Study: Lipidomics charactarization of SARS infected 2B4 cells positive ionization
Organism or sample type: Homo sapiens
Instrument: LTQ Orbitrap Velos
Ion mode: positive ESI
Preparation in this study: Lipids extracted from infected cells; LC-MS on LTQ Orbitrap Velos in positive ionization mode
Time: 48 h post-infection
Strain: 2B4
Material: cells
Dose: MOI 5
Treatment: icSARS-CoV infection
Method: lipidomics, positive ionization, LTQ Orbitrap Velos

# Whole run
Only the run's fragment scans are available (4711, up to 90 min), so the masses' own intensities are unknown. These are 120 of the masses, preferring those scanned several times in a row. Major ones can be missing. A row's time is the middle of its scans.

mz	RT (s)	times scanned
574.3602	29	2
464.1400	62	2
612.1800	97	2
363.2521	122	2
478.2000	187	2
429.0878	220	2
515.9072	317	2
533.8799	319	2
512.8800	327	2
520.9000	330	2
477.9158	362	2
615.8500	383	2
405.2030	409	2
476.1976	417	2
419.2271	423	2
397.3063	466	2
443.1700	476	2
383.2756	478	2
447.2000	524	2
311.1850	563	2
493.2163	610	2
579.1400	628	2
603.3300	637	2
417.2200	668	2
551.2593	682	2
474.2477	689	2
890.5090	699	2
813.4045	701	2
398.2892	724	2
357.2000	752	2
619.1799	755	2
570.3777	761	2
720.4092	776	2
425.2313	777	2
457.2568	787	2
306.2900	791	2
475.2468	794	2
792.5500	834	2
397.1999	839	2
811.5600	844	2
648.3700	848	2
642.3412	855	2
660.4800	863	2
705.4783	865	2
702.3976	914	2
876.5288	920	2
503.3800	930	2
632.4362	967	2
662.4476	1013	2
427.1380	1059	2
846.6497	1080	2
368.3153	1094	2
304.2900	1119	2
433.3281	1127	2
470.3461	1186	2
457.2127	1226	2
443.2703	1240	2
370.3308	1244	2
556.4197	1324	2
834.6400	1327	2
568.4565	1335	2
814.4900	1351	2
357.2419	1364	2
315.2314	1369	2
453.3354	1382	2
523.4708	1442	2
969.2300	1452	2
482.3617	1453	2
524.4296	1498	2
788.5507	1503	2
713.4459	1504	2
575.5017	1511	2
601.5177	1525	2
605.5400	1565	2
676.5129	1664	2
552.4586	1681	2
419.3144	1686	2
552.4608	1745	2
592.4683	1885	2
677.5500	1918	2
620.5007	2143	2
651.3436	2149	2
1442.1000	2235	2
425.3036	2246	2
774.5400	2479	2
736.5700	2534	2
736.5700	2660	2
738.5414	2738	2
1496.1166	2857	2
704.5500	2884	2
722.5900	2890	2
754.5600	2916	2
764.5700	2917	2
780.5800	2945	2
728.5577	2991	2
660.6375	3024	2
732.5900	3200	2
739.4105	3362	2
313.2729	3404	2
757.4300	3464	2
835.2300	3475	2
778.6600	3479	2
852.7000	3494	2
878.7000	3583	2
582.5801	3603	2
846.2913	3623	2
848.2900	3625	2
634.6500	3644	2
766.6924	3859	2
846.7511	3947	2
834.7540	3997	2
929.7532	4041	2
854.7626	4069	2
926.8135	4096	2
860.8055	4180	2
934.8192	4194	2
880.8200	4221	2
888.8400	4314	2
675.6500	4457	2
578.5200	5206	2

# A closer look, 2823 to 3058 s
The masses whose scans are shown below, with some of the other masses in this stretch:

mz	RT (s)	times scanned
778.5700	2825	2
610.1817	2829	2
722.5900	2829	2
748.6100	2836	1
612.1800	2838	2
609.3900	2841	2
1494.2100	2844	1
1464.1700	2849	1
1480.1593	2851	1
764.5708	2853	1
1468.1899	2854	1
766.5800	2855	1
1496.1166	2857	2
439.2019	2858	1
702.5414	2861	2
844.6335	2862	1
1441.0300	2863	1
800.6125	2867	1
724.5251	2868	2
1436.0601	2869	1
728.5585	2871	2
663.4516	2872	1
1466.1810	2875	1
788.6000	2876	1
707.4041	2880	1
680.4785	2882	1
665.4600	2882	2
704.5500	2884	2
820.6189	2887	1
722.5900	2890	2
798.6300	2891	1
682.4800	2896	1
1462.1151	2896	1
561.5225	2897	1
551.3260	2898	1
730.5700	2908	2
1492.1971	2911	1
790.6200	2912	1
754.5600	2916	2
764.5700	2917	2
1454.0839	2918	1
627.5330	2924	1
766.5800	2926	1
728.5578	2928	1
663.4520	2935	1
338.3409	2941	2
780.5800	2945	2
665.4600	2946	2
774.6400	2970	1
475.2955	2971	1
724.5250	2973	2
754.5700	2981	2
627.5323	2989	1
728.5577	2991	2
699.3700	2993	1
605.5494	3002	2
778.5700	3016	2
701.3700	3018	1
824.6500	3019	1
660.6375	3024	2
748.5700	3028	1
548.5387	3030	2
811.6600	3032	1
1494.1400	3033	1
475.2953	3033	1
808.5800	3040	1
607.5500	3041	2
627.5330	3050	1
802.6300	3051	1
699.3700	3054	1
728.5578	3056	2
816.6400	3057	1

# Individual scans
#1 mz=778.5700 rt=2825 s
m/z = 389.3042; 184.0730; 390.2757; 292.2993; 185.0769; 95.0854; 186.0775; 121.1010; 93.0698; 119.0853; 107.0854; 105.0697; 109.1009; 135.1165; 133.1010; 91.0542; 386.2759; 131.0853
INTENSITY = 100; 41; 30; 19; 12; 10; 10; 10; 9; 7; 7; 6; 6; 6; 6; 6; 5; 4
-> Composition C45H81NO7P+; not identified further. Likely class: Glycerophospholipids.
Peaks: 91.0542: C7H7+; 93.0698: C7H9+; 95.0854: C7H11+; 105.0697: C8H9+; 107.0854: C8H11+; 109.1009: C8H13+; 119.0853: C9H11+; 121.1010: C9H13+; 131.0853: C10H11+; 133.1010: C10H13+; 135.1165: C10H15+; 184.0730: C5H15NO4P+; 292.2993: C20H38N+; 389.3042: C25H41O3+; 390.2757: C20H41NO4P+

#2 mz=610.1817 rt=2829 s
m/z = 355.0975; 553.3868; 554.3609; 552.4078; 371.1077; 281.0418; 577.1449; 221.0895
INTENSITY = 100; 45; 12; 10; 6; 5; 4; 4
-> Likely siloxane background ion. This scan alone may not settle the call.

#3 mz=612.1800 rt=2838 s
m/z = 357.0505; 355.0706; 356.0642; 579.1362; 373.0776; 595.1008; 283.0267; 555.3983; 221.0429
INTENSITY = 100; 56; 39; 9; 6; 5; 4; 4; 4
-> Likely siloxane background ion. This scan alone may not settle the call.

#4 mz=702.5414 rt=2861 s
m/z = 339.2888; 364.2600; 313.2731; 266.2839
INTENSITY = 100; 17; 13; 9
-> Ion C39H77NO7P+, likely [M+H]+ of C39H76NO7P; structure open. Likely class: Glycerophospholipids.
Peaks: 266.2839: C18H36N+; 313.2731: C19H37O3+; 339.2888: C21H39O3+; 364.2600: C18H39NO4P+

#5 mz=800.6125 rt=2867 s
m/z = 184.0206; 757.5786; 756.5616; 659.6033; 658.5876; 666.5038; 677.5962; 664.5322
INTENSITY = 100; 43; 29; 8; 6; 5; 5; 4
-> Best ion formula, uncertain: C45H87NO8P+. This scan alone may not settle the call.

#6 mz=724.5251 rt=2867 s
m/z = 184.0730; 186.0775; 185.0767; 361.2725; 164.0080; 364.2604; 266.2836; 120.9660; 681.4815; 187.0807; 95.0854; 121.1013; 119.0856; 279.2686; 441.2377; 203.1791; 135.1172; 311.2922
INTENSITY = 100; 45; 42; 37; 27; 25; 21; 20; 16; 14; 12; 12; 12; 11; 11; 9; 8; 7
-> Composition C41H75NO7P+; not identified further. Likely class: Glycerophospholipids.
Peaks: 95.0854: C7H11+; 119.0856: C9H11+; 121.1013: C9H13+; 135.1172: C10H15+; 184.0730: C5H15NO4P+; 203.1791: C15H23+; 266.2836: C18H36N+; 279.2686: C19H35O+; 361.2725: C23H37O3+; 364.2604: C18H39NO4P+; 441.2377: C23H38O6P+; 681.4815: C39H70O7P+ loss of C2H5N

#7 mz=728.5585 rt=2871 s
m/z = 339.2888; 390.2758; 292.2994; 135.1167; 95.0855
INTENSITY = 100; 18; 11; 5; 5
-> Ion C41H79NO7P+, likely [M+H]+ of C41H78NO7P; structure open. Likely class: Glycerophospholipids.
Peaks: 95.0855: C7H11+; 135.1167: C10H15+; 292.2994: C20H38N+; 339.2888: C21H39O3+; 390.2758: C20H41NO4P+

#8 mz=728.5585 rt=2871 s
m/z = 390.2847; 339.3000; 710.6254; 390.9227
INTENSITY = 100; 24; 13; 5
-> Best ion formula, uncertain: C41H79NO7P+.

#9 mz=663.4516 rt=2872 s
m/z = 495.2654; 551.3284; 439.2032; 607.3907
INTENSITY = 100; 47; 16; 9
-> Putatively Tris(2,4-di-tert-butylphenyl)phosphate (C42H63O4P, [M+H]+): C(C)(C)(C)c1cc(C(C)(C)C)ccc1OP(=O)(Oc1ccc(C(C)(C)C)cc1C(C)(C)C)Oc1ccc(C(C)(C)C)cc1C(C)(C)C. Class: Organic phosphoric acids and derivatives.
Peaks: 439.2032: C26H32O4P+; 495.2654: C30H40O4P+; 551.3284: C34H48O4P+; 607.3907: C38H56O4P+ loss of C4H8

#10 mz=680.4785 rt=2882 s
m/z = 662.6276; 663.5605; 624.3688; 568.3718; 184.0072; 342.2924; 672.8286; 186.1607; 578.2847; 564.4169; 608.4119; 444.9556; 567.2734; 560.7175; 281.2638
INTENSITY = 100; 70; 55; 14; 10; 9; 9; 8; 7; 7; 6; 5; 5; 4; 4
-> Best ion formula, uncertain: C42H67NO4P+. Another ion of the same compound would help confirm this. Some main peaks are unassigned, so the spectrum may be mixed.

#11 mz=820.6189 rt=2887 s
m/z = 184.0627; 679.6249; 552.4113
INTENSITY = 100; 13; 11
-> Best ion formula, uncertain: C48H87NO7P+. Some main peaks are unassigned, so the spectrum may be mixed.

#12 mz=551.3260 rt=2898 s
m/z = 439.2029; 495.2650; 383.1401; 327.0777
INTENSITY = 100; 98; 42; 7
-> [M+H]+ of C34H47O4P; a weak lead is bis(2,4-ditert-butylphenyl) phenyl phosphate, CC(C)(C)c1ccc(OP(=O)(Oc2ccccc2)Oc2ccc(C(C)(C)C)cc2C(C)(C)C)c(C(C)(C)C)c1 or something close to it. Likely class: Organic phosphoric acids and derivatives.
Ranked candidates for C34H47O4P [M+H]+: bis(2,4-ditert-butylphenyl) phenyl phosphate, CC(C)(C)c1ccc(OP(=O)(Oc2ccccc2)Oc2ccc(C(C)(C)C)cc2C(C)(C)C)c(C(C)(C)C)c1: 0.34; other: 0.66
Peaks: 327.0777: C18H16O4P+; 383.1401: C22H24O4P+; 439.2029: C26H32O4P+; 495.2650: C30H40O4P+ loss of C4H8

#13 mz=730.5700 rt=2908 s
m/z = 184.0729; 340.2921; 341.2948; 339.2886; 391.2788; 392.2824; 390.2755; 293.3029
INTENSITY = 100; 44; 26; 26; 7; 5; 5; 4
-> Level 4: C41H81NO7P+.
Peaks: 184.0729: C5H15NO4P+; 339.2886: C21H39O3+; 390.2755: C20H41NO4P+

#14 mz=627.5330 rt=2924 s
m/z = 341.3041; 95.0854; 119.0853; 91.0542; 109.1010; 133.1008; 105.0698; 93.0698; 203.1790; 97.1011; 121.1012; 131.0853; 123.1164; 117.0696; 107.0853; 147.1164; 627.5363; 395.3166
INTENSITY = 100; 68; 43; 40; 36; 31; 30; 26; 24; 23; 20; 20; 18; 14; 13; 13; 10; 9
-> Ion C41H71O4+, likely [M+H-H2O]+ of C41H72O5; structure open. Likely class: Glycerolipids.
Peaks: 91.0542: C7H7+; 93.0698: C7H9+; 95.0854: C7H11+; 97.1011: C7H13+; 105.0698: C8H9+; 107.0853: C8H11+; 109.1010: C8H13+; 117.0696: C9H9+; 119.0853: C9H11+; 121.1012: C9H13+; 123.1164: C9H15+; 131.0853: C10H11+; 133.1008: C10H13+; 147.1164: C11H15+; 203.1790: C15H23+; 341.3041: C21H41O3+; 395.3166: C24H43O4+; 627.5363: precursor

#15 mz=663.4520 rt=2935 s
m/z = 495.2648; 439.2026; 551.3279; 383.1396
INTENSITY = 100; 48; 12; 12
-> Likely Tris(2,4-di-tert-butylphenyl)phosphate, CC(C)(C)c1ccc(OP(=O)(Oc2ccc(C(C)(C)C)cc2C(C)(C)C)Oc2ccc(C(C)(C)C)cc2C(C)(C)C)c(C(C)(C)C)c1 or a close isomer (C42H63O4P, [M+H]+). Likely class: Organic phosphoric acids and derivatives.
Ranked candidates for C42H63O4P [M+H]+: Tris(2,4-di-tert-butylphenyl)phosphate, CC(C)(C)c1ccc(OP(=O)(Oc2ccc(C(C)(C)C)cc2C(C)(C)C)Oc2ccc(C(C)(C)C)cc2C(C)(C)C)c(C(C)(C)C)c1: 0.43; tris(3,5-ditert-butylphenyl) phosphate, CC(C)(C)c1cc(OP(=O)(Oc2cc(C(C)(C)C)cc(C(C)(C)C)c2)Oc2cc(C(C)(C)C)cc(C(C)(C)C)c2)cc(C(C)(C)C)c1: 0.03; other: 0.54
Peaks: 383.1396: C22H24O4P+; 439.2026: C26H32O4P+; 495.2648: C30H40O4P+; 551.3279: C34H48O4P+

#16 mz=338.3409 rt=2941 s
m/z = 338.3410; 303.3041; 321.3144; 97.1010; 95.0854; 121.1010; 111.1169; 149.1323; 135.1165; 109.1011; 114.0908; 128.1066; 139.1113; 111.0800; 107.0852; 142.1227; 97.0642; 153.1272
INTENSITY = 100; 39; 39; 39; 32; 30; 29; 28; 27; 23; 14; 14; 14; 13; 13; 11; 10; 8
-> [M+H]+ of C22H43NO. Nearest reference: FA 22:1 amide; the fit is partial. The chain is known only by its carbons and double bonds. Compound class: fatty acid amide.
Peaks: 95.0854: C7H11+; 97.1010: C7H13+; 107.0852: C8H11+; 109.1011: C8H13+; 111.1169: C8H15+; 114.0908: C6H12NO+; 121.1010: C9H13+; 128.1066: C7H14NO+; 135.1165: C10H15+; 139.1113: C9H15O+; 142.1227: C8H16NO+; 149.1323: C11H17+; 153.1272: C10H17O+; 303.3041: C22H39+ loss of H2O + NH3; 321.3144: C22H41O+ loss of NH3; 338.3410: precursor

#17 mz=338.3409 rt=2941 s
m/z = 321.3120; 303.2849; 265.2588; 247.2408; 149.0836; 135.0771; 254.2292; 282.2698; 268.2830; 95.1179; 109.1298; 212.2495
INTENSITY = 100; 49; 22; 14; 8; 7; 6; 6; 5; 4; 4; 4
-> Composition C22H44NO+; not identified further. This scan alone may not settle the call.

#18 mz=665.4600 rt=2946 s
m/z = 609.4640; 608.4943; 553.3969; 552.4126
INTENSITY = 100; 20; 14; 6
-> Best ion formula, uncertain: C42H64O4P+. What was isolated is the M+2 isotope of that ion.

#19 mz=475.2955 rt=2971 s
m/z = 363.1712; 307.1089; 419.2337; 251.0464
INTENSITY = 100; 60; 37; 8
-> Ion C28H44O4P+, likely [M+H]+ of C28H43O4P; structure open. Likely class: Organic phosphoric acids and derivatives.
Ranked candidates for C28H43O4P [M+H]+: bis(2,4-ditert-butylphenyl) hydrogen phosphate, CC(C)(C)c1ccc(OP(=O)(O)Oc2ccc(C(C)(C)C)cc2C(C)(C)C)c(C(C)(C)C)c1: 0.36; other: 0.64
Peaks: 251.0464: C12H12O4P+; 307.1089: C16H20O4P+; 363.1712: C20H28O4P+; 419.2337: C24H36O4P+ loss of C4H8

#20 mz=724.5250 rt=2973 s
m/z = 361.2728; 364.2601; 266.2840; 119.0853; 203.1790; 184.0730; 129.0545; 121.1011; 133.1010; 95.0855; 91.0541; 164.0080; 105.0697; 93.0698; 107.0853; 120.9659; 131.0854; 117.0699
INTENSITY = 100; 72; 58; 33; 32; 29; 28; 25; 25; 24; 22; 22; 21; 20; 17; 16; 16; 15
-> Composition C41H75NO7P+; not identified further. Likely class: Glycerophospholipids.
Peaks: 91.0541: C7H7+; 93.0698: C7H9+; 95.0855: C7H11+; 105.0697: C8H9+; 107.0853: C8H11+; 117.0699: C9H9+; 119.0853: C9H11+; 121.1011: C9H13+; 129.0545: C6H9O3+; 131.0854: C10H11+; 133.1010: C10H13+; 184.0730: C5H15NO4P+; 203.1790: C15H23+; 266.2840: C18H36N+; 361.2728: C23H37O3+; 364.2601: C18H39NO4P+

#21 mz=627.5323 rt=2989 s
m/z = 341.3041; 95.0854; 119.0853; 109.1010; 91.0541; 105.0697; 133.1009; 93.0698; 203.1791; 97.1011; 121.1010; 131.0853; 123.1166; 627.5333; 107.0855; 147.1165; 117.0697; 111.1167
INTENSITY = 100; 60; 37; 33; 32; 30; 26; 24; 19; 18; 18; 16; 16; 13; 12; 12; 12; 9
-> Ion C41H71O4+, likely [M+H-H2O]+ of C41H72O5; structure open. Likely class: Glycerolipids.
Peaks: 91.0541: C7H7+; 93.0698: C7H9+; 95.0854: C7H11+; 97.1011: C7H13+; 105.0697: C8H9+; 107.0855: C8H11+; 109.1010: C8H13+; 111.1167: C8H15+; 117.0697: C9H9+; 119.0853: C9H11+; 121.1010: C9H13+; 123.1166: C9H15+; 131.0853: C10H11+; 133.1009: C10H13+; 147.1165: C11H15+; 203.1791: C15H23+; 341.3041: C21H41O3+; 627.5333: precursor

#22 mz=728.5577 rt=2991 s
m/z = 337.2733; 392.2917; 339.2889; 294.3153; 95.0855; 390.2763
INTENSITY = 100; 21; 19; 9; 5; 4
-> Composition C41H79NO7P+; not identified further. Likely class: Glycerophospholipids.
Peaks: 95.0855: C7H11+; 294.3153: C20H40N+; 337.2733: C21H37O3+; 339.2889: C21H39O3+; 390.2763: C20H41NO4P+; 392.2917: C20H43NO4P+

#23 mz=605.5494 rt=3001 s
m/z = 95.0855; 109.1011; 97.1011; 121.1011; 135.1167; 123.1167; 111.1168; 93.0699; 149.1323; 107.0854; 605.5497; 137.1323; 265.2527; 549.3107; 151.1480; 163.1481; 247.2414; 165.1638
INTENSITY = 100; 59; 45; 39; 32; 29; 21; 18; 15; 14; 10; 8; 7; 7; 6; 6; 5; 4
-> Composition C39H73O4+; not identified further. Likely class: Glycerolipids.
Peaks: 93.0699: C7H9+; 95.0855: C7H11+; 97.1011: C7H13+; 107.0854: C8H11+; 109.1011: C8H13+; 111.1168: C8H15+; 121.1011: C9H13+; 123.1167: C9H15+; 135.1167: C10H15+; 137.1323: C10H17+; 149.1323: C11H17+; 151.1480: C11H19+; 163.1481: C12H19+; 165.1638: C12H21+; 247.2414: C18H31+; 265.2527: C18H33O+; 605.5497: precursor

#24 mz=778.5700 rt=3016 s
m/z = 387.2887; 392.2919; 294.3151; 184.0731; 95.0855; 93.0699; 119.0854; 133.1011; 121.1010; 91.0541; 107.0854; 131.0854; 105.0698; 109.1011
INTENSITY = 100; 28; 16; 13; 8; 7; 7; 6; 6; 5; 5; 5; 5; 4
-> Composition C45H81NO7P+; not identified further. Likely class: Glycerophospholipids.
Peaks: 91.0541: C7H7+; 93.0699: C7H9+; 95.0855: C7H11+; 105.0698: C8H9+; 107.0854: C8H11+; 109.1011: C8H13+; 119.0854: C9H11+; 121.1010: C9H13+; 131.0854: C10H11+; 133.1011: C10H13+; 184.0731: C5H15NO4P+; 294.3151: C20H40N+; 387.2887: C25H39O3+; 392.2919: C20H43NO4P+

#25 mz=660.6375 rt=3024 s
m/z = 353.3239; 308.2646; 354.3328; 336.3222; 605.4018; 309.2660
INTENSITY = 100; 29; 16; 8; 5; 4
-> Best ion formula, uncertain: C42H82N3O2+. This scan alone may not settle the call. Some main peaks are unassigned, so the spectrum may be mixed.

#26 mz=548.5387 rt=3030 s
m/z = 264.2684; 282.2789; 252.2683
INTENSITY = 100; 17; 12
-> [M+H-H2O]+ of Cer 18:1;O2/18:0, C36H71NO3 (rule-based lipid annotation).
Peaks: 252.2683: C17H34N+; 264.2684: C18H34N+; 282.2789: C18H36NO+

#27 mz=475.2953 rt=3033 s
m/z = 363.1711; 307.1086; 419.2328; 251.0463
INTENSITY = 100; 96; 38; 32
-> Ion C28H44O4P+, likely [M+H]+ of C28H43O4P; structure open. Likely class: Organic phosphoric acids and derivatives.
Ranked candidates for C28H43O4P [M+H]+: bis(2,4-ditert-butylphenyl) hydrogen phosphate, CC(C)(C)c1ccc(OP(=O)(O)Oc2ccc(C(C)(C)C)cc2C(C)(C)C)c(C(C)(C)C)c1: 0.36; other: 0.64
Peaks: 251.0463: C12H12O4P+; 307.1086: C16H20O4P+; 363.1711: C20H28O4P+; 419.2328: C24H36O4P+ loss of C4H8

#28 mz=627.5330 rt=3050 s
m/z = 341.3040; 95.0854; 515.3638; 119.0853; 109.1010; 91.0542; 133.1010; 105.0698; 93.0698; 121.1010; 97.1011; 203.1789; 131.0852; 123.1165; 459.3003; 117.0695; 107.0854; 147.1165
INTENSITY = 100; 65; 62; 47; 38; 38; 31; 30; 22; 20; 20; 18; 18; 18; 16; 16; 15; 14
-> Ion C41H71O4+, likely [M+H-H2O]+ of C41H72O5; structure open. Likely class: Glycerolipids.
Peaks: 91.0542: C7H7+; 93.0698: C7H9+; 95.0854: C7H11+; 97.1011: C7H13+; 105.0698: C8H9+; 107.0854: C8H11+; 109.1010: C8H13+; 117.0695: C9H9+; 119.0853: C9H11+; 121.1010: C9H13+; 123.1165: C9H15+; 131.0852: C10H11+; 133.1010: C10H13+; 147.1165: C11H15+; 203.1789: C15H23+; 341.3040: C21H41O3+

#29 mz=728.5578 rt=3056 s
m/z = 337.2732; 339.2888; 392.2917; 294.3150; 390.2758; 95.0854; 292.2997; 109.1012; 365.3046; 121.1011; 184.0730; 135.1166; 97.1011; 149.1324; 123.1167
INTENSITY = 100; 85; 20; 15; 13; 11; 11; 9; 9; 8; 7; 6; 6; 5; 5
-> Ion C41H79NO7P+, likely [M+H]+ of C41H78NO7P; structure open. Likely class: Glycerophospholipids.
Peaks: 95.0854: C7H11+; 97.1011: C7H13+; 109.1012: C8H13+; 121.1011: C9H13+; 123.1167: C9H15+; 135.1166: C10H15+; 149.1324: C11H17+; 184.0730: C5H15NO4P+; 292.2997: C20H38N+; 294.3150: C20H40N+; 337.2732: C21H37O3+; 339.2888: C21H39O3+; 365.3046: C23H41O3+; 390.2758: C20H41NO4P+; 392.2917: C20H43NO4P+

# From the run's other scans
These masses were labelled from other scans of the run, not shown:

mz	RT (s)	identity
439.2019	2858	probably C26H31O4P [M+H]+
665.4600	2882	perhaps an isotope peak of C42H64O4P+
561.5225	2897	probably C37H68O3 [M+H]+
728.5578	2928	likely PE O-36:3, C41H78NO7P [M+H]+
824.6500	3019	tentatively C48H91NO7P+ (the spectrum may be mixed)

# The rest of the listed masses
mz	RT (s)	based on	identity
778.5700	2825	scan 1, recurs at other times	C45H81NO7P+ (perhaps background, or a peak's tail)
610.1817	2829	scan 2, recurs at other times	probably a siloxane background ion (perhaps background, or a peak's tail)
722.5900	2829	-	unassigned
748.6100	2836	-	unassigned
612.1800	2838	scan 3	probably a siloxane background ion
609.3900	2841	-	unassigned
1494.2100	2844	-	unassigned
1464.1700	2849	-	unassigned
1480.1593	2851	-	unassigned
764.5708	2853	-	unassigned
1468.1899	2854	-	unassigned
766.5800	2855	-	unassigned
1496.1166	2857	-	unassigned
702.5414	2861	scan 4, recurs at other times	probably C39H76NO7P [M+H]+ (perhaps background, or a peak's tail)
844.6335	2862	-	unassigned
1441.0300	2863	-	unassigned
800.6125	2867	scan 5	tentatively C45H87NO8P+
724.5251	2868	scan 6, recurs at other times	C41H75NO7P+ (perhaps background, or a peak's tail)
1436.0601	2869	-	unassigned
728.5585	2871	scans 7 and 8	probably C41H78NO7P [M+H]+
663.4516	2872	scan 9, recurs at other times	putatively Tris(2,4-di-tert-butylphenyl)phosphate, C42H63O4P [M+H]+, usually a lab contaminant (perhaps background, or a peak's tail)
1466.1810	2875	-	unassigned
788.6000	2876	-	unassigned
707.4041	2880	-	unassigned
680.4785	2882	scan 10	tentatively C42H67NO4P+ (the spectrum may be mixed)
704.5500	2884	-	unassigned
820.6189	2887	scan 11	tentatively C48H87NO7P+ (the spectrum may be mixed)
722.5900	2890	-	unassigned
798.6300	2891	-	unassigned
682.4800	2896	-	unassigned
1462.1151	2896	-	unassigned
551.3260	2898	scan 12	tentatively bis(2,4-ditert-butylphenyl) phenyl phosphate or an isomer, C34H47O4P [M+H]+, usually a lab contaminant
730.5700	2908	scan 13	C41H81NO7P+
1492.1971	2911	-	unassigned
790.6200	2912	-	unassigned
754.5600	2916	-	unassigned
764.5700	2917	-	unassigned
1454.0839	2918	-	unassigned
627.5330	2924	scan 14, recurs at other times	probably C41H72O5 [M+H-H2O]+ (perhaps background, or a peak's tail)
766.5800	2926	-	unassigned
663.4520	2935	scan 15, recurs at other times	likely Tris(2,4-di-tert-butylphenyl)phosphate or an isomer, C42H63O4P [M+H]+, usually a lab contaminant (perhaps background, or a peak's tail)
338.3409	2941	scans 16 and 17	tentatively FA 22:1 amide or an isomer, C22H43NO [M+H]+, usually a lab contaminant
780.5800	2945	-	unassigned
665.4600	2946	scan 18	perhaps an isotope peak of C42H64O4P+
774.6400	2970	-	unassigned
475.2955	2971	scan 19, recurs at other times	probably C28H43O4P [M+H]+ (perhaps background, or a peak's tail)
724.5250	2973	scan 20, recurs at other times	C41H75NO7P+ (perhaps background, or a peak's tail)
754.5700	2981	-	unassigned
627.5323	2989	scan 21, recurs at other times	probably C41H72O5 [M+H-H2O]+ (perhaps background, or a peak's tail)
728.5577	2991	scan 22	C41H79NO7P+
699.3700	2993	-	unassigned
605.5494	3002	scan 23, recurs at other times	C39H73O4+ (perhaps background, or a peak's tail)
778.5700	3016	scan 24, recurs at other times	C45H81NO7P+ (perhaps background, or a peak's tail)
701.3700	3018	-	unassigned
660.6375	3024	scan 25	tentatively C42H82N3O2+ (the spectrum may be mixed)
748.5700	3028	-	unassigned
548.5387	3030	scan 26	Cer 18:1;O2/18:0, C36H71NO3 [M+H-H2O]+
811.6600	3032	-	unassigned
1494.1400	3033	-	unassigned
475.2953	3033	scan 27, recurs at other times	probably C28H43O4P [M+H]+ (perhaps background, or a peak's tail)
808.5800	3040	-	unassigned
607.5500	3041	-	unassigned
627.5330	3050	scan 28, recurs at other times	probably C41H72O5 [M+H-H2O]+ (perhaps background, or a peak's tail)
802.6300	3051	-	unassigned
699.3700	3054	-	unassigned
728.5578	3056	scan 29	probably C41H78NO7P [M+H]+
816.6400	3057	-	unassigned